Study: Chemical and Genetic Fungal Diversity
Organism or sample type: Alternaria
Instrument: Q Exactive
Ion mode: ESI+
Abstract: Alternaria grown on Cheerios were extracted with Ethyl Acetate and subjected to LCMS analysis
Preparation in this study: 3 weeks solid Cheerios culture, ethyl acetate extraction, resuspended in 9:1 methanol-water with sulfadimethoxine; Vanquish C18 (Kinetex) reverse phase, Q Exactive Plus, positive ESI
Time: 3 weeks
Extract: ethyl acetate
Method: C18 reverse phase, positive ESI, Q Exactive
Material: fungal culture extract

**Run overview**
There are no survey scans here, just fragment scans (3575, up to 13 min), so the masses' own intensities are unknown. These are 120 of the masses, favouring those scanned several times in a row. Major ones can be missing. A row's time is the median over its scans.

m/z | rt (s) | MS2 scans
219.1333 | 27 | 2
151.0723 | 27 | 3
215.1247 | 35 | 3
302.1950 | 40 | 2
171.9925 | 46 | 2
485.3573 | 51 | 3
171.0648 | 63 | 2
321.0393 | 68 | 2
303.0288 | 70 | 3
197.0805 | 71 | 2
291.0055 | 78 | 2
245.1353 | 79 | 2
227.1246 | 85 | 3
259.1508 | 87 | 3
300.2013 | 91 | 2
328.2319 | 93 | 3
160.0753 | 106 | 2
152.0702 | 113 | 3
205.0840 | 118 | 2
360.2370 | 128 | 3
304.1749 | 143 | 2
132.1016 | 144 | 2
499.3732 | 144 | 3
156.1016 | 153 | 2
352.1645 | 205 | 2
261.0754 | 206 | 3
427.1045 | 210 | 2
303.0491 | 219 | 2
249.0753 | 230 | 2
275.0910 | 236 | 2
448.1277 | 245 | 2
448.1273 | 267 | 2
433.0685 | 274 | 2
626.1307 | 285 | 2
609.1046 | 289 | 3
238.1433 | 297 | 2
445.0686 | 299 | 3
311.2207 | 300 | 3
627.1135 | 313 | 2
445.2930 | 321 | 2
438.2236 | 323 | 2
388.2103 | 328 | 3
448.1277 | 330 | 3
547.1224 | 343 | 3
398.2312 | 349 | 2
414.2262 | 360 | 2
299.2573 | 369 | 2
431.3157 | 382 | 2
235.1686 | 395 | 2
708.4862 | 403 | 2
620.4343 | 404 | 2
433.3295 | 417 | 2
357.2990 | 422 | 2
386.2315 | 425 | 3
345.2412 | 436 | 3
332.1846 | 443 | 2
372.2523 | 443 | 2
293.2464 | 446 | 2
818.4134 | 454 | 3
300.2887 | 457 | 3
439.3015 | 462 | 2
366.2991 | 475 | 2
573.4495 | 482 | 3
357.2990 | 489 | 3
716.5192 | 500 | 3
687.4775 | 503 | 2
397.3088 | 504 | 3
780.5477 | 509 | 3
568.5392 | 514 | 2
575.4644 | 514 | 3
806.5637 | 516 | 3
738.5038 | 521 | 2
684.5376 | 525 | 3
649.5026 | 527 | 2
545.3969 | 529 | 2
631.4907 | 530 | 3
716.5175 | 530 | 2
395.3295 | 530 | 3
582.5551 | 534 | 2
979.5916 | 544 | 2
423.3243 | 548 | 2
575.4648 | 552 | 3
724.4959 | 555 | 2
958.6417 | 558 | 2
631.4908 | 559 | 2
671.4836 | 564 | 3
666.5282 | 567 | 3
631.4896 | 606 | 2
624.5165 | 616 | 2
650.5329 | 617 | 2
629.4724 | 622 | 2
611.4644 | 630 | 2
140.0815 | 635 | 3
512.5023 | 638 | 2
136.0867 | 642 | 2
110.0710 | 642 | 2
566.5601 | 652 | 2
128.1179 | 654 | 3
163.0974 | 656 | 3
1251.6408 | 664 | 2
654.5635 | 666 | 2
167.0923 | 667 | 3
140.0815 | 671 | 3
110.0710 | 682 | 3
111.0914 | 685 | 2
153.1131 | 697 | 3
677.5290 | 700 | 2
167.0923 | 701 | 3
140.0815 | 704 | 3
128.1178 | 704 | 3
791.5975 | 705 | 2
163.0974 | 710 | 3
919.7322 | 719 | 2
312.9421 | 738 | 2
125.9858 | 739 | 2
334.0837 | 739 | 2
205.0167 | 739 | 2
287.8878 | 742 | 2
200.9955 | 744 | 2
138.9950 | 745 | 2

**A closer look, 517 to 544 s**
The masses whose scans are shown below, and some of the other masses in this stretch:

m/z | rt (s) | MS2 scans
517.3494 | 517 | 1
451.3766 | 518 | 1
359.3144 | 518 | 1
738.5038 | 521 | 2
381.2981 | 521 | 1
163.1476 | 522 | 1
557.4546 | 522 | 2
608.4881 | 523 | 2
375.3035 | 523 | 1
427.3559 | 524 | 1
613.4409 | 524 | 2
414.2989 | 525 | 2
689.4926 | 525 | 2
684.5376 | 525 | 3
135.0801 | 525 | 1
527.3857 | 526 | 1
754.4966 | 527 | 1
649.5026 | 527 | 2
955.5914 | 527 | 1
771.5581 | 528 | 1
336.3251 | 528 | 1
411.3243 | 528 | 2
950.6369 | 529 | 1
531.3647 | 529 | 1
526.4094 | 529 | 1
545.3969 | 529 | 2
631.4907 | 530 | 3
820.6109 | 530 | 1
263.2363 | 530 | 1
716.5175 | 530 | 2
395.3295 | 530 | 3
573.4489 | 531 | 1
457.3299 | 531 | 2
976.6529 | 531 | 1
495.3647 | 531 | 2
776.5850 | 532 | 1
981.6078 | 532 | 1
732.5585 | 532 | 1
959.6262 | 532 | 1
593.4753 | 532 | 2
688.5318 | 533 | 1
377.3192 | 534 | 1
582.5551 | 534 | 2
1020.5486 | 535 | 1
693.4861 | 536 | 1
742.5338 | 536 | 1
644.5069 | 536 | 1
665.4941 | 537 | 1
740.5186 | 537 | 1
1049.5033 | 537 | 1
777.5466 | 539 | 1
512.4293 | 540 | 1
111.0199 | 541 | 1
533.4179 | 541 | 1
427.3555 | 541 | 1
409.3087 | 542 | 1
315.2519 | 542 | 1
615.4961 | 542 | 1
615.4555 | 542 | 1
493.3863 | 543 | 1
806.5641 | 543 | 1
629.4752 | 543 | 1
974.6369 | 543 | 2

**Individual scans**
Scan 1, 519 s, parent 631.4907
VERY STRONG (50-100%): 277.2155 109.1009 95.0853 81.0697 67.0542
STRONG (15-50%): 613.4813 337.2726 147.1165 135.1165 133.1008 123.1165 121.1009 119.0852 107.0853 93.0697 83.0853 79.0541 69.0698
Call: Ion formula probably C39H67O6+. Confidence 0.81.
Peaks: m/z 613.4813 C39H65O5+ (H2O lost); m/z 337.2726 C21H37O3+; m/z 277.2155 C18H29O2+; m/z 147.1165 C11H15+; m/z 135.1165 C10H15+; m/z 133.1008 C10H13+; m/z 123.1165 C9H15+; m/z 119.0852 C9H11+; m/z 109.1009 C8H13+; m/z 107.0853 C8H11+; m/z 95.0853 C7H11+; m/z 93.0697 C7H9+; m/z 83.0853 C6H11+; m/z 81.0697 C6H9+; m/z 79.0541 C6H7+; m/z 69.0698 C5H9+; m/z 67.0542 C5H7+

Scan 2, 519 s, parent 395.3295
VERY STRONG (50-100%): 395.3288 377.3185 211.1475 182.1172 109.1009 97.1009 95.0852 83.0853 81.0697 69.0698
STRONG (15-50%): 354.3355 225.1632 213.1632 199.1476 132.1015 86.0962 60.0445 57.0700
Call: Mass differences fit H2O to 377.3185. Small ions: 132.1015 C6H14NO2+, 109.1009 C8H13+, 97.1009 C7H13+, 95.0852 C7H11+, 86.0962 C5H12N+, 83.0853 C6H11+, 81.0697 C6H9+, 69.0698 C5H9+, 60.0445 C2H6NO+, 57.0700 C4H9+. Commonly read as 86.0962 (leucine or isoleucine immonium), though other structures fit. No confident formula. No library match.

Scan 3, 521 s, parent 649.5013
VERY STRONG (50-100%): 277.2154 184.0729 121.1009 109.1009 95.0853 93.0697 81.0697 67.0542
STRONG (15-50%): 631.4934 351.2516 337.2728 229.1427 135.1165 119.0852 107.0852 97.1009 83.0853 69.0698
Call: Small ions: 135.1165 C10H15+, 119.0852 C9H11+, 109.1009 C8H13+, 107.0852 C8H11+, 97.1009 C7H13+, 95.0853 C7H11+, 93.0697 C7H9+, 83.0853 C6H11+, 81.0697 C6H9+, 69.0698 C5H9+, 67.0542 C5H7+. No confident formula. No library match.

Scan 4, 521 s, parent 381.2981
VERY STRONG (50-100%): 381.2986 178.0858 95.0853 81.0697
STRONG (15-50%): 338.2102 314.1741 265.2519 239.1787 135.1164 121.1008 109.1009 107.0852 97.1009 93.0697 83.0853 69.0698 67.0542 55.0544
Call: Ion formula probably C23H41O4+. Confidence 0.74.
Peaks: m/z 381.2986 C23H41O4+ precursor; m/z 265.2519 C18H33O+; m/z 135.1164 C10H15+; m/z 109.1009 C8H13+; m/z 107.0852 C8H11+; m/z 97.1009 C7H13+; m/z 95.0853 C7H11+; m/z 93.0697 C7H9+; m/z 83.0853 C6H11+; m/z 81.0697 C6H9+; m/z 69.0698 C5H9+; m/z 67.0542 C5H7+; m/z 55.0544 C4H7+

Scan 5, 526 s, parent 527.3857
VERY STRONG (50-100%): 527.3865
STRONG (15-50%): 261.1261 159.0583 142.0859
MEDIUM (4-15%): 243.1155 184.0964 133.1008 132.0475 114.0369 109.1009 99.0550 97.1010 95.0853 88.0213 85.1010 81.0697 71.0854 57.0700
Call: Ion formula probably C29H55N2O4S+. Confidence 0.59.
Peaks: m/z 527.3865 C29H55N2O4S+ precursor; m/z 184.0964 C9H14NO3+; m/z 159.0583 C6H11N2OS+; m/z 142.0859 C7H12NO2+; m/z 133.1008 C10H13+; m/z 132.0475 C5H10NOS+; m/z 114.0369 C5H8NS+; m/z 109.1009 C8H13+; m/z 99.0550 C4H7N2O+; m/z 97.1010 C7H13+; m/z 95.0853 C7H11+; m/z 88.0213 C3H6NS+; m/z 85.1010 C6H13+; m/z 81.0697 C6H9+; m/z 71.0854 C5H11+; m/z 57.0700 C4H9+

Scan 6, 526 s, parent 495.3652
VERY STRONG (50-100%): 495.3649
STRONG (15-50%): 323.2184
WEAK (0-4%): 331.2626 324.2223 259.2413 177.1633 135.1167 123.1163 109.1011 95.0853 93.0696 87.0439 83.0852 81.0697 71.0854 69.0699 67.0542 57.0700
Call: Small ions: 135.1167 C10H15+, 109.1011 C8H13+, 95.0853 C7H11+, 87.0439 C4H7O2+, 81.0697 C6H9+, 69.0699 C5H9+, 67.0542 C5H7+, 57.0700 C4H9+. No confident formula. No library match.

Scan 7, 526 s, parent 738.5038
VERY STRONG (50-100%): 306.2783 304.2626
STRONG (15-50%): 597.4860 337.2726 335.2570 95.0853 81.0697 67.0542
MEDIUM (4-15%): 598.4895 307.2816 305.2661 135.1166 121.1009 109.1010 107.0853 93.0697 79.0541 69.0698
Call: Likely formula C41H72NO8P ([M+H]+, ion C41H73NO8P+). Confidence 0.95. Likely class: Glycerophospholipids.
Peaks: m/z 597.4860 C39H65O4+; m/z 337.2726 C21H37O3+; m/z 335.2570 C21H35O3+; m/z 306.2783 C20H36NO+; m/z 304.2626 C20H34NO+; m/z 135.1166 C10H15+; m/z 109.1010 C8H13+; m/z 107.0853 C8H11+; m/z 95.0853 C7H11+; m/z 93.0697 C7H9+; m/z 81.0697 C6H9+; m/z 79.0541 C6H7+; m/z 69.0698 C5H9+; m/z 67.0542 C5H7+

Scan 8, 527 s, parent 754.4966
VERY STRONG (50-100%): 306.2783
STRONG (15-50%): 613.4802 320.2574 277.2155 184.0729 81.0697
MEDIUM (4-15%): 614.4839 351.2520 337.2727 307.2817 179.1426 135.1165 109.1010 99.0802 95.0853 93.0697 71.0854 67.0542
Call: Ion formula probably C41H73NO9P+. This scan alone may not settle the call. Confidence 0.66.
Peaks: m/z 613.4802 C39H65O5+; m/z 351.2520 C21H35O4+; m/z 337.2727 C21H37O3+; m/z 320.2574 C20H34NO2+; m/z 306.2783 C20H36NO+; m/z 277.2155 C18H29O2+; m/z 184.0729 C5H15NO4P+; m/z 179.1426 C12H19O+; m/z 135.1165 C10H15+; m/z 109.1010 C8H13+; m/z 99.0802 C6H11O+; m/z 95.0853 C7H11+; m/z 93.0697 C7H9+; m/z 81.0697 C6H9+; m/z 71.0854 C5H11+; m/z 67.0542 C5H7+

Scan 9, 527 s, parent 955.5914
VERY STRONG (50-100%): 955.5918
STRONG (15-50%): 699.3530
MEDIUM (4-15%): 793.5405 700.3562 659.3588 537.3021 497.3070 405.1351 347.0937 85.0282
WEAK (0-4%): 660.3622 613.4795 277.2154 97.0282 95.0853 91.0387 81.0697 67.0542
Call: Mass differences fit C6H10O5 to 793.5405. Small ions: 97.0282 C5H5O2+, 95.0853 C7H11+, 91.0387 C3H7O3+, 85.0282 C4H5O2+, 81.0697 C6H9+, 67.0542 C5H7+. No confident formula. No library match.

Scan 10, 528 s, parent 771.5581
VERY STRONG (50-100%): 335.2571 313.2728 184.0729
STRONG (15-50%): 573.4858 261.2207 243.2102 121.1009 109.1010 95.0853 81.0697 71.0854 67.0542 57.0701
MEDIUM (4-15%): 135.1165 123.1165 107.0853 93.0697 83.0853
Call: Small ions: 135.1165 C10H15+, 123.1165 C9H15+, 109.1010 C8H13+, 107.0853 C8H11+, 95.0853 C7H11+, 93.0697 C7H9+, 83.0853 C6H11+, 81.0697 C6H9+, 71.0854 C5H11+, 67.0542 C5H7+, 57.0701 C4H9+. No confident formula. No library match.

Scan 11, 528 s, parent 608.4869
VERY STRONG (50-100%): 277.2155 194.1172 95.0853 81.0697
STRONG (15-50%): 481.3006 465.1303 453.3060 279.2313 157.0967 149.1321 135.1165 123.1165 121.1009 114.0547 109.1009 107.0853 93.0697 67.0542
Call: Candidate ion formulas, none certain: C36H66NO6+, score 0.67. Under C36H66NO6+: peaks explained: 279.2313 C18H31O2+, 277.2155 C18H29O2+, 194.1172 C11H16NO2+, 149.1321 C11H17+, 135.1165 C10H15+, 123.1165 C9H15+, 109.1009 C8H13+, 107.0853 C8H11+, 95.0853 C7H11+, 93.0697 C7H9+, 81.0697 C6H9+, 67.0542 C5H7+. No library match.

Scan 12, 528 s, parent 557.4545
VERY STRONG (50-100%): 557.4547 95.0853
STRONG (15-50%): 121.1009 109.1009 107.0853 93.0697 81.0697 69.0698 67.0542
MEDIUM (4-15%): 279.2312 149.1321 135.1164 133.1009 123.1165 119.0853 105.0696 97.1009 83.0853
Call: Ion formula C36H61O4+; adduct and structure open. Confidence 1.00.
Peaks: m/z 557.4547 C36H61O4+ precursor; m/z 279.2312 C18H31O2+; m/z 149.1321 C11H17+; m/z 135.1164 C10H15+; m/z 133.1009 C10H13+; m/z 123.1165 C9H15+; m/z 119.0853 C9H11+; m/z 109.1009 C8H13+; m/z 107.0853 C8H11+; m/z 105.0696 C8H9+; m/z 97.1009 C7H13+; m/z 95.0853 C7H11+; m/z 93.0697 C7H9+; m/z 83.0853 C6H11+; m/z 81.0697 C6H9+; m/z 69.0698 C5H9+; m/z 67.0542 C5H7+

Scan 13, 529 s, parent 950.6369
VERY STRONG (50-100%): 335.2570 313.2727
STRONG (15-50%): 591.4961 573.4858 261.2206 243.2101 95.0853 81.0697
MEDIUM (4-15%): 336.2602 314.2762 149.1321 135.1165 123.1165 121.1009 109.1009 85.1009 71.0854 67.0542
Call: Small ions: 149.1321 C11H17+, 135.1165 C10H15+, 123.1165 C9H15+, 109.1009 C8H13+, 95.0853 C7H11+, 85.1009 C6H13+, 81.0697 C6H9+, 71.0854 C5H11+, 67.0542 C5H7+. No confident formula. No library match.

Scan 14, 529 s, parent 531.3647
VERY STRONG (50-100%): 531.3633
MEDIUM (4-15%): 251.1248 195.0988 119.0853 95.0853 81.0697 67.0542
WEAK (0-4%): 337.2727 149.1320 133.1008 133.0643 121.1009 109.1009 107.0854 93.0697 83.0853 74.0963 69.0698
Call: Ion formula probably C30H52NaO6+.
Peaks: m/z 531.3633 C30H52NaO6+ precursor; m/z 337.2727 C21H37O3+; m/z 251.1248 C12H20NaO4+; m/z 195.0988 C9H16NaO3+; m/z 149.1320 C11H17+; m/z 133.1008 C10H13+; m/z 133.0643 C9H9O+; m/z 119.0853 C9H11+; m/z 109.1009 C8H13+; m/z 107.0854 C8H11+; m/z 95.0853 C7H11+; m/z 93.0697 C7H9+; m/z 83.0853 C6H11+; m/z 81.0697 C6H9+; m/z 69.0698 C5H9+; m/z 67.0542 C5H7+

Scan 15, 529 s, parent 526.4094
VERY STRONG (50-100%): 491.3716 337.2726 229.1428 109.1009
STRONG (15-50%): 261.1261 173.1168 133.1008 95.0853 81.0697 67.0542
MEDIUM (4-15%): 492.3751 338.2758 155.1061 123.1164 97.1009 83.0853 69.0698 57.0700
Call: Likely formula C30H52O6 ([M+NH4]+, ion C30H56NO6+). Confidence 0.97. Likely class: Glycerolipids.
Peaks: m/z 491.3716 C30H51O5+ (H2O + NH3 lost); m/z 337.2726 C21H37O3+; m/z 229.1428 C12H21O4+; m/z 173.1168 C9H17O3+; m/z 155.1061 C9H15O2+; m/z 133.1008 C10H13+; m/z 123.1164 C9H15+; m/z 109.1009 C8H13+; m/z 97.1009 C7H13+; m/z 95.0853 C7H11+; m/z 83.0853 C6H11+; m/z 81.0697 C6H9+; m/z 69.0698 C5H9+; m/z 67.0542 C5H7+; m/z 57.0700 C4H9+

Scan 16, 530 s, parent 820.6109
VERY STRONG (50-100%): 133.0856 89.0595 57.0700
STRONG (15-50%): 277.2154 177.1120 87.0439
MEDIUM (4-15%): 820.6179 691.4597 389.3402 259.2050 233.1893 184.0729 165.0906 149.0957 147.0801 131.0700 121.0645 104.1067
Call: Likely formula C44H82O12 ([M+NH4]+, ion C44H86NO12+). Confidence 0.77.
Peaks: m/z 820.6179 C44H86NO12+ precursor; m/z 691.4597 C36H67O12+; m/z 389.3402 C26H45O2+; m/z 277.2154 C18H29O2+; m/z 259.2050 C18H27O+; m/z 233.1893 C16H25O+; m/z 165.0906 C10H13O2+; m/z 149.0957 C10H13O+; m/z 147.0801 C10H11O+; m/z 131.0700 C6H11O3+; m/z 121.0645 C8H9O+; m/z 87.0439 C4H7O2+; m/z 57.0700 C4H9+
Ranked candidates for C44H82O12 [M+NH4]+: CC(C)(C)CC(C)(C)c1ccc(OCCOCCOCCOCCOCCOCCOCCOCCOCCOCCOCCO)c(C(C)(C)CC(C)(C)C)c1 (in silico) 0.10; other 0.90

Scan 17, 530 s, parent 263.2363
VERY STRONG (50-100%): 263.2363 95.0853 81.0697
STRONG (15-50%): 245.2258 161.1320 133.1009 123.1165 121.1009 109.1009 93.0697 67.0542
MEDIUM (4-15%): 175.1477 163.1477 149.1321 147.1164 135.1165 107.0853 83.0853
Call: Ion formula C18H31O+; adduct and structure open. Confidence 1.00.
Peaks: m/z 263.2363 C18H31O+ precursor; m/z 245.2258 C18H29+ (H2O lost); m/z 175.1477 C13H19+ (C5H12O lost); m/z 163.1477 C12H19+; m/z 161.1320 C12H17+; m/z 149.1321 C11H17+; m/z 147.1164 C11H15+; m/z 135.1165 C10H15+; m/z 133.1009 C10H13+; m/z 123.1165 C9H15+; m/z 109.1009 C8H13+; m/z 107.0853 C8H11+; m/z 95.0853 C7H11+; m/z 93.0697 C7H9+; m/z 83.0853 C6H11+; m/z 81.0697 C6H9+; m/z 67.0542 C5H7+

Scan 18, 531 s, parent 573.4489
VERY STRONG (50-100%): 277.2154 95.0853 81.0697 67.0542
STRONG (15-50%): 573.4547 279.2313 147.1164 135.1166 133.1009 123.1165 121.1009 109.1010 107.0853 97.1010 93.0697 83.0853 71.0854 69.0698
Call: Ion formula probably C36H61O5+. Confidence 0.55.
Peaks: m/z 573.4547 C36H61O5+ precursor; m/z 279.2313 C18H31O2+; m/z 277.2154 C18H29O2+; m/z 147.1164 C11H15+; m/z 135.1166 C10H15+; m/z 133.1009 C10H13+; m/z 123.1165 C9H15+; m/z 109.1010 C8H13+; m/z 107.0853 C8H11+; m/z 97.1010 C7H13+; m/z 95.0853 C7H11+; m/z 93.0697 C7H9+; m/z 83.0853 C6H11+; m/z 81.0697 C6H9+; m/z 71.0854 C5H11+; m/z 69.0698 C5H9+; m/z 67.0542 C5H7+

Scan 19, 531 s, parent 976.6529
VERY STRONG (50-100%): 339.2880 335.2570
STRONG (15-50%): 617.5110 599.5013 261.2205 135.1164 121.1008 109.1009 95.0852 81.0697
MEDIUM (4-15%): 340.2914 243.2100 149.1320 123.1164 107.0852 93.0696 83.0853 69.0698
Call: Small ions: 149.1320 C11H17+, 135.1164 C10H15+, 123.1164 C9H15+, 109.1009 C8H13+, 107.0852 C8H11+, 95.0852 C7H11+, 93.0696 C7H9+, 83.0853 C6H11+, 81.0697 C6H9+, 69.0698 C5H9+. No confident formula. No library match.

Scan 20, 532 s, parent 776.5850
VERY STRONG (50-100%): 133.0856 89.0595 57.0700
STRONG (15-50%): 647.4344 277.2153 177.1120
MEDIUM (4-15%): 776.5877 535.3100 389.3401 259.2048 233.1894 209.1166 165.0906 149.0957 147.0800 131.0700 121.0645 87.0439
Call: Likely formula C42H78O11 ([M+NH4]+, ion C42H82NO11+). Confidence 0.75.
Peaks: m/z 776.5877 C42H82NO11+ precursor; m/z 647.4344 C34H63O11+; m/z 535.3100 C26H47O11+; m/z 389.3401 C26H45O2+; m/z 277.2153 C18H29O2+; m/z 259.2048 C18H27O+; m/z 233.1894 C16H25O+; m/z 209.1166 C12H17O3+; m/z 165.0906 C10H13O2+; m/z 149.0957 C10H13O+; m/z 147.0800 C10H11O+; m/z 131.0700 C6H11O3+; m/z 121.0645 C8H9O+; m/z 87.0439 C4H7O2+; m/z 57.0700 C4H9+

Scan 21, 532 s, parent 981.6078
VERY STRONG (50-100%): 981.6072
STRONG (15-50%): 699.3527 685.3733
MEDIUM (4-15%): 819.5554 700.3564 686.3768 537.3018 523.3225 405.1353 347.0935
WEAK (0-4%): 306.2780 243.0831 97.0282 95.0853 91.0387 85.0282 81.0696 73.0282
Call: Mass differences fit C6H10O5 to 819.5554. Small ions: 97.0282 C5H5O2+, 95.0853 C7H11+, 91.0387 C3H7O3+, 85.0282 C4H5O2+, 81.0696 C6H9+, 73.0282 C3H5O2+. No confident formula. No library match.

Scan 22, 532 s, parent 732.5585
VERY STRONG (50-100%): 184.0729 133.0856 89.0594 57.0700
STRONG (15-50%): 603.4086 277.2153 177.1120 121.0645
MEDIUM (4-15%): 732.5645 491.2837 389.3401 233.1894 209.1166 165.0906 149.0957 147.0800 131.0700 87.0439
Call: Candidate ion formulas, none certain: C40H78NO10+, score 0.69. Under C40H78NO10+: assigned product ions: 603.4086 C32H59O10+, 491.2837 C24H43O10+, 389.3401 C26H45O2+, 277.2153 C18H29O2+, 233.1894 C16H25O+, 209.1166 C12H17O3+, 165.0906 C10H13O2+, 149.0957 C10H13O+, 147.0800 C10H11O+, 131.0700 C6H11O3+, 121.0645 C8H9O+, 87.0439 C4H7O2+, 57.0700 C4H9+. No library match.

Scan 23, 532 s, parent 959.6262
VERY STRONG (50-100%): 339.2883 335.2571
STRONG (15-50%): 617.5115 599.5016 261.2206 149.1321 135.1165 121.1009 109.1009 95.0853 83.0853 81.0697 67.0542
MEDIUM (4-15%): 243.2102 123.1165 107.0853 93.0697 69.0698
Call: Small ions: 149.1321 C11H17+, 135.1165 C10H15+, 123.1165 C9H15+, 109.1009 C8H13+, 107.0853 C8H11+, 95.0853 C7H11+, 93.0697 C7H9+, 83.0853 C6H11+, 81.0697 C6H9+, 69.0698 C5H9+, 67.0542 C5H7+. No confident formula. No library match.

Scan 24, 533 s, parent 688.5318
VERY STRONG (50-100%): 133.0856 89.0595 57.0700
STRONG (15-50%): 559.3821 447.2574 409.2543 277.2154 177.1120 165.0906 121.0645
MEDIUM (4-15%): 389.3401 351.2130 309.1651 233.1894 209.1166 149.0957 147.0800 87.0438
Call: Likely formula C38H70O9 ([M+NH4]+, ion C38H74NO9+). Confidence 0.91.
Peaks: m/z 559.3821 C30H55O9+; m/z 447.2574 C22H39O9+; m/z 277.2154 C18H29O2+; m/z 233.1894 C16H25O+; m/z 209.1166 C12H17O3+; m/z 165.0906 C10H13O2+; m/z 149.0957 C10H13O+; m/z 147.0800 C10H11O+; m/z 121.0645 C8H9O+; m/z 87.0438 C4H7O2+; m/z 57.0700 C4H9+
Ranked candidates for C38H70O9 [M+NH4]+: CCCCCCCCOCCOCCOCCOCCOCCOCCOCCOCCOc1ccc(CCCCCCCC)cc1 0.07; CC(C)(C)CC(C)(C)c1ccc(OCCOCCOCCOCCOCCOCCOCCOCCO)c(C(C)(C)CC(C)(C)C)c1 (in silico) 0.05; other 0.88

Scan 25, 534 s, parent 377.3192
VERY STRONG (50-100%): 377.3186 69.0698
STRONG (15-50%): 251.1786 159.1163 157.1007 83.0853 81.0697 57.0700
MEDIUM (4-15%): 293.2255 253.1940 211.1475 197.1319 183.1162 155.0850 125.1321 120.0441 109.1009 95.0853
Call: Ion formula C28H41+; adduct and structure open. Confidence 1.00. Likely class: Steroids and steroid derivatives.
Peaks: m/z 377.3186 C28H41+ precursor; m/z 293.2255 C22H29+ (C6H12 lost); m/z 253.1940 C19H25+; m/z 251.1786 C19H23+; m/z 211.1475 C16H19+; m/z 197.1319 C15H17+; m/z 183.1162 C14H15+; m/z 159.1163 C12H15+; m/z 157.1007 C12H13+; m/z 155.0850 C12H11+; m/z 125.1321 C9H17+; m/z 109.1009 C8H13+; m/z 95.0853 C7H11+; m/z 83.0853 C6H11+; m/z 81.0697 C6H9+; m/z 69.0698 C5H9+; m/z 57.0700 C4H9+

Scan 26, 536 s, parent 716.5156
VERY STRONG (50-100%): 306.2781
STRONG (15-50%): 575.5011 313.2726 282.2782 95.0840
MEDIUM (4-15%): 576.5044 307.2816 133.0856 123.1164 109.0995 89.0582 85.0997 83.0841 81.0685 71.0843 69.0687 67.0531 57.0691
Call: Ion formula probably C36H70N5O9+. This ion alone may not settle the call. Confidence 0.73.
Peaks: m/z 575.5011 C35H65N3O3+•; m/z 313.2726 C19H37O3+; m/z 306.2781 C20H36NO+; m/z 282.2782 C18H36NO+; m/z 123.1164 C9H15+; m/z 69.0687 C5H9+; m/z 67.0531 C5H7+; m/z 57.0691 C4H9+

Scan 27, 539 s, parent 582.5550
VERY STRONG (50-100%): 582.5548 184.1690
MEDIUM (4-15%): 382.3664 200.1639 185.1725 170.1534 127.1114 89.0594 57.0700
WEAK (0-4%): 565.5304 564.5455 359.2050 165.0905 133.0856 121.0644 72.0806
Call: Ion formula probably C35H72N3O3+. Confidence 0.73.
Peaks: m/z 582.5548 C35H72N3O3+ precursor; m/z 382.3664 C24H48NO2+; m/z 200.1639 C11H22NO2+; m/z 184.1690 C11H22NO+; m/z 170.1534 C10H20NO+; m/z 127.1114 C8H15O+; m/z 57.0700 C4H9+

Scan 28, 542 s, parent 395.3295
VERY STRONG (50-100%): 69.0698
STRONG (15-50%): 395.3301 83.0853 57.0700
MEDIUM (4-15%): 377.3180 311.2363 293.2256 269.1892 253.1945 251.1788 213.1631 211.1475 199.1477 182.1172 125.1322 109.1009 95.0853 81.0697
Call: Likely formula C28H42O ([M+H]+, ion C28H43O+). Confidence 0.77. Likely class: Steroids and steroid derivatives.
Peaks: m/z 395.3301 C28H43O+ precursor; m/z 311.2363 C22H31O+ (C6H12 lost); m/z 293.2256 C22H29+; m/z 269.1892 C19H25O+; m/z 253.1945 C19H25+; m/z 251.1788 C19H23+; m/z 213.1631 C16H21+; m/z 211.1475 C16H19+; m/z 199.1477 C15H19+; m/z 125.1322 C9H17+; m/z 109.1009 C8H13+; m/z 95.0853 C7H11+; m/z 83.0853 C6H11+; m/z 81.0697 C6H9+; m/z 69.0698 C5H9+; m/z 57.0700 C4H9+
Ranked candidates: CC(C)C(C)C=CC(C)C1CC=C2C3=C(CCC21C)C1(C)CCC(O)CC1=CC3 as [M+H]+ 0.34; Cerevisterol, CC(C)C(C)C=CC(C)C1CCC2C3=CC(O)C4(O)CC(O)CCC4(C)C3CCC21C as [M+H-2H2O]+ 0.14; other 0.52

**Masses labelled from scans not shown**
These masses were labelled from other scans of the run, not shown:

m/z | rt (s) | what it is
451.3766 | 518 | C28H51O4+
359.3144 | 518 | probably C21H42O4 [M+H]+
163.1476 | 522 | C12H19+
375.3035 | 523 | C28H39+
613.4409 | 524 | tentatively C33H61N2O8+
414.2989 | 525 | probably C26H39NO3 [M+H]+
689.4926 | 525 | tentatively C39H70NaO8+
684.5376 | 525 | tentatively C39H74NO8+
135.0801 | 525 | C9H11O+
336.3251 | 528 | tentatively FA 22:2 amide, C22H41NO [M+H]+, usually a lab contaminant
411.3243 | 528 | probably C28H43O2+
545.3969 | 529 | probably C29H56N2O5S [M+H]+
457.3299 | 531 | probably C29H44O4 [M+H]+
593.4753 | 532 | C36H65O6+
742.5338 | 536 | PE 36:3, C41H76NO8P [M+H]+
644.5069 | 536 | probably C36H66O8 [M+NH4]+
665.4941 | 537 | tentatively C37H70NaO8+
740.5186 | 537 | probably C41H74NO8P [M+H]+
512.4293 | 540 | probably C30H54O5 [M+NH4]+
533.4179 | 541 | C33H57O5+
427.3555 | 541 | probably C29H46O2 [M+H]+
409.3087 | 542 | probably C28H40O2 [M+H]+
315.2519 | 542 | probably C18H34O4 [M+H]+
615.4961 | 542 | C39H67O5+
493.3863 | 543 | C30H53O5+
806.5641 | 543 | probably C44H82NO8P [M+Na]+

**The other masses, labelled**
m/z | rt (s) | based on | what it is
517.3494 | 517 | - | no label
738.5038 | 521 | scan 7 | probably C41H72NO8P [M+H]+
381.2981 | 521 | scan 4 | tentatively C23H41O4+
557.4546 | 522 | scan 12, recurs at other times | C36H61O4+ (perhaps background, or a peak's tail)
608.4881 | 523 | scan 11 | no label
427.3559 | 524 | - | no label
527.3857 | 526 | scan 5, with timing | probably [M+H-H2O]+ of the molecule that gives 545.3969 (C29H56N2O5S)
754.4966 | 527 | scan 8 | tentatively C41H73NO9P+
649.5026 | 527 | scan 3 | no label
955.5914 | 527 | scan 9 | no label
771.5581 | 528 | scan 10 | no label
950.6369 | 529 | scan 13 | no label
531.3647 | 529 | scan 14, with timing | probably [M+Na]+ of the molecule that gives 526.4094 (C30H52O6)
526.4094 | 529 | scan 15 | probably C30H52O6 [M+NH4]+
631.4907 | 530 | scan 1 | tentatively C39H67O6+
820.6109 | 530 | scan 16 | probably C44H82O12 [M+NH4]+
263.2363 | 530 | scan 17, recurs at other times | C18H31O+ (perhaps background, or a peak's tail)
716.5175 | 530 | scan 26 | tentatively C36H70N5O9+
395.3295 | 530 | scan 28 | probably C28H42O [M+H]+
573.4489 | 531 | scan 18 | tentatively C36H61O5+
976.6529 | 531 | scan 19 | no label
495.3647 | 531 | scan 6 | no label
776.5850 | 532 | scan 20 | probably C42H78O11 [M+NH4]+
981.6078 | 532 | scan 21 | no label
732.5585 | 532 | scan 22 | no label
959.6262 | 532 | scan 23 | no label
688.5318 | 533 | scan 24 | probably C38H70O9 [M+NH4]+
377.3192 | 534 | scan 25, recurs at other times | C28H41+ (perhaps background, or a peak's tail)
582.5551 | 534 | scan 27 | tentatively C35H72N3O3+
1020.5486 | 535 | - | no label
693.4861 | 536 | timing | probably [M+Na]+ of the molecule that gives 688.5318 (C38H70O9)
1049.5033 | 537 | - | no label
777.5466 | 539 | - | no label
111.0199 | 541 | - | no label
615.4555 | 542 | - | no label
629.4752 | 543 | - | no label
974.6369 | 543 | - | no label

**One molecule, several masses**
- At 529 s, 2 masses probably come from one molecule, C30H52O6: 526.4094 [M+NH4]+ and 531.3647 [M+Na]+.
- At 529 s, 2 masses probably come from one molecule, C29H56N2O5S: 545.3969 [M+H]+ and 527.3857 [M+H-H2O]+.
- At 533 s, 2 masses probably come from one molecule, C38H70O9: 688.5318 [M+NH4]+ and 693.4861 [M+Na]+.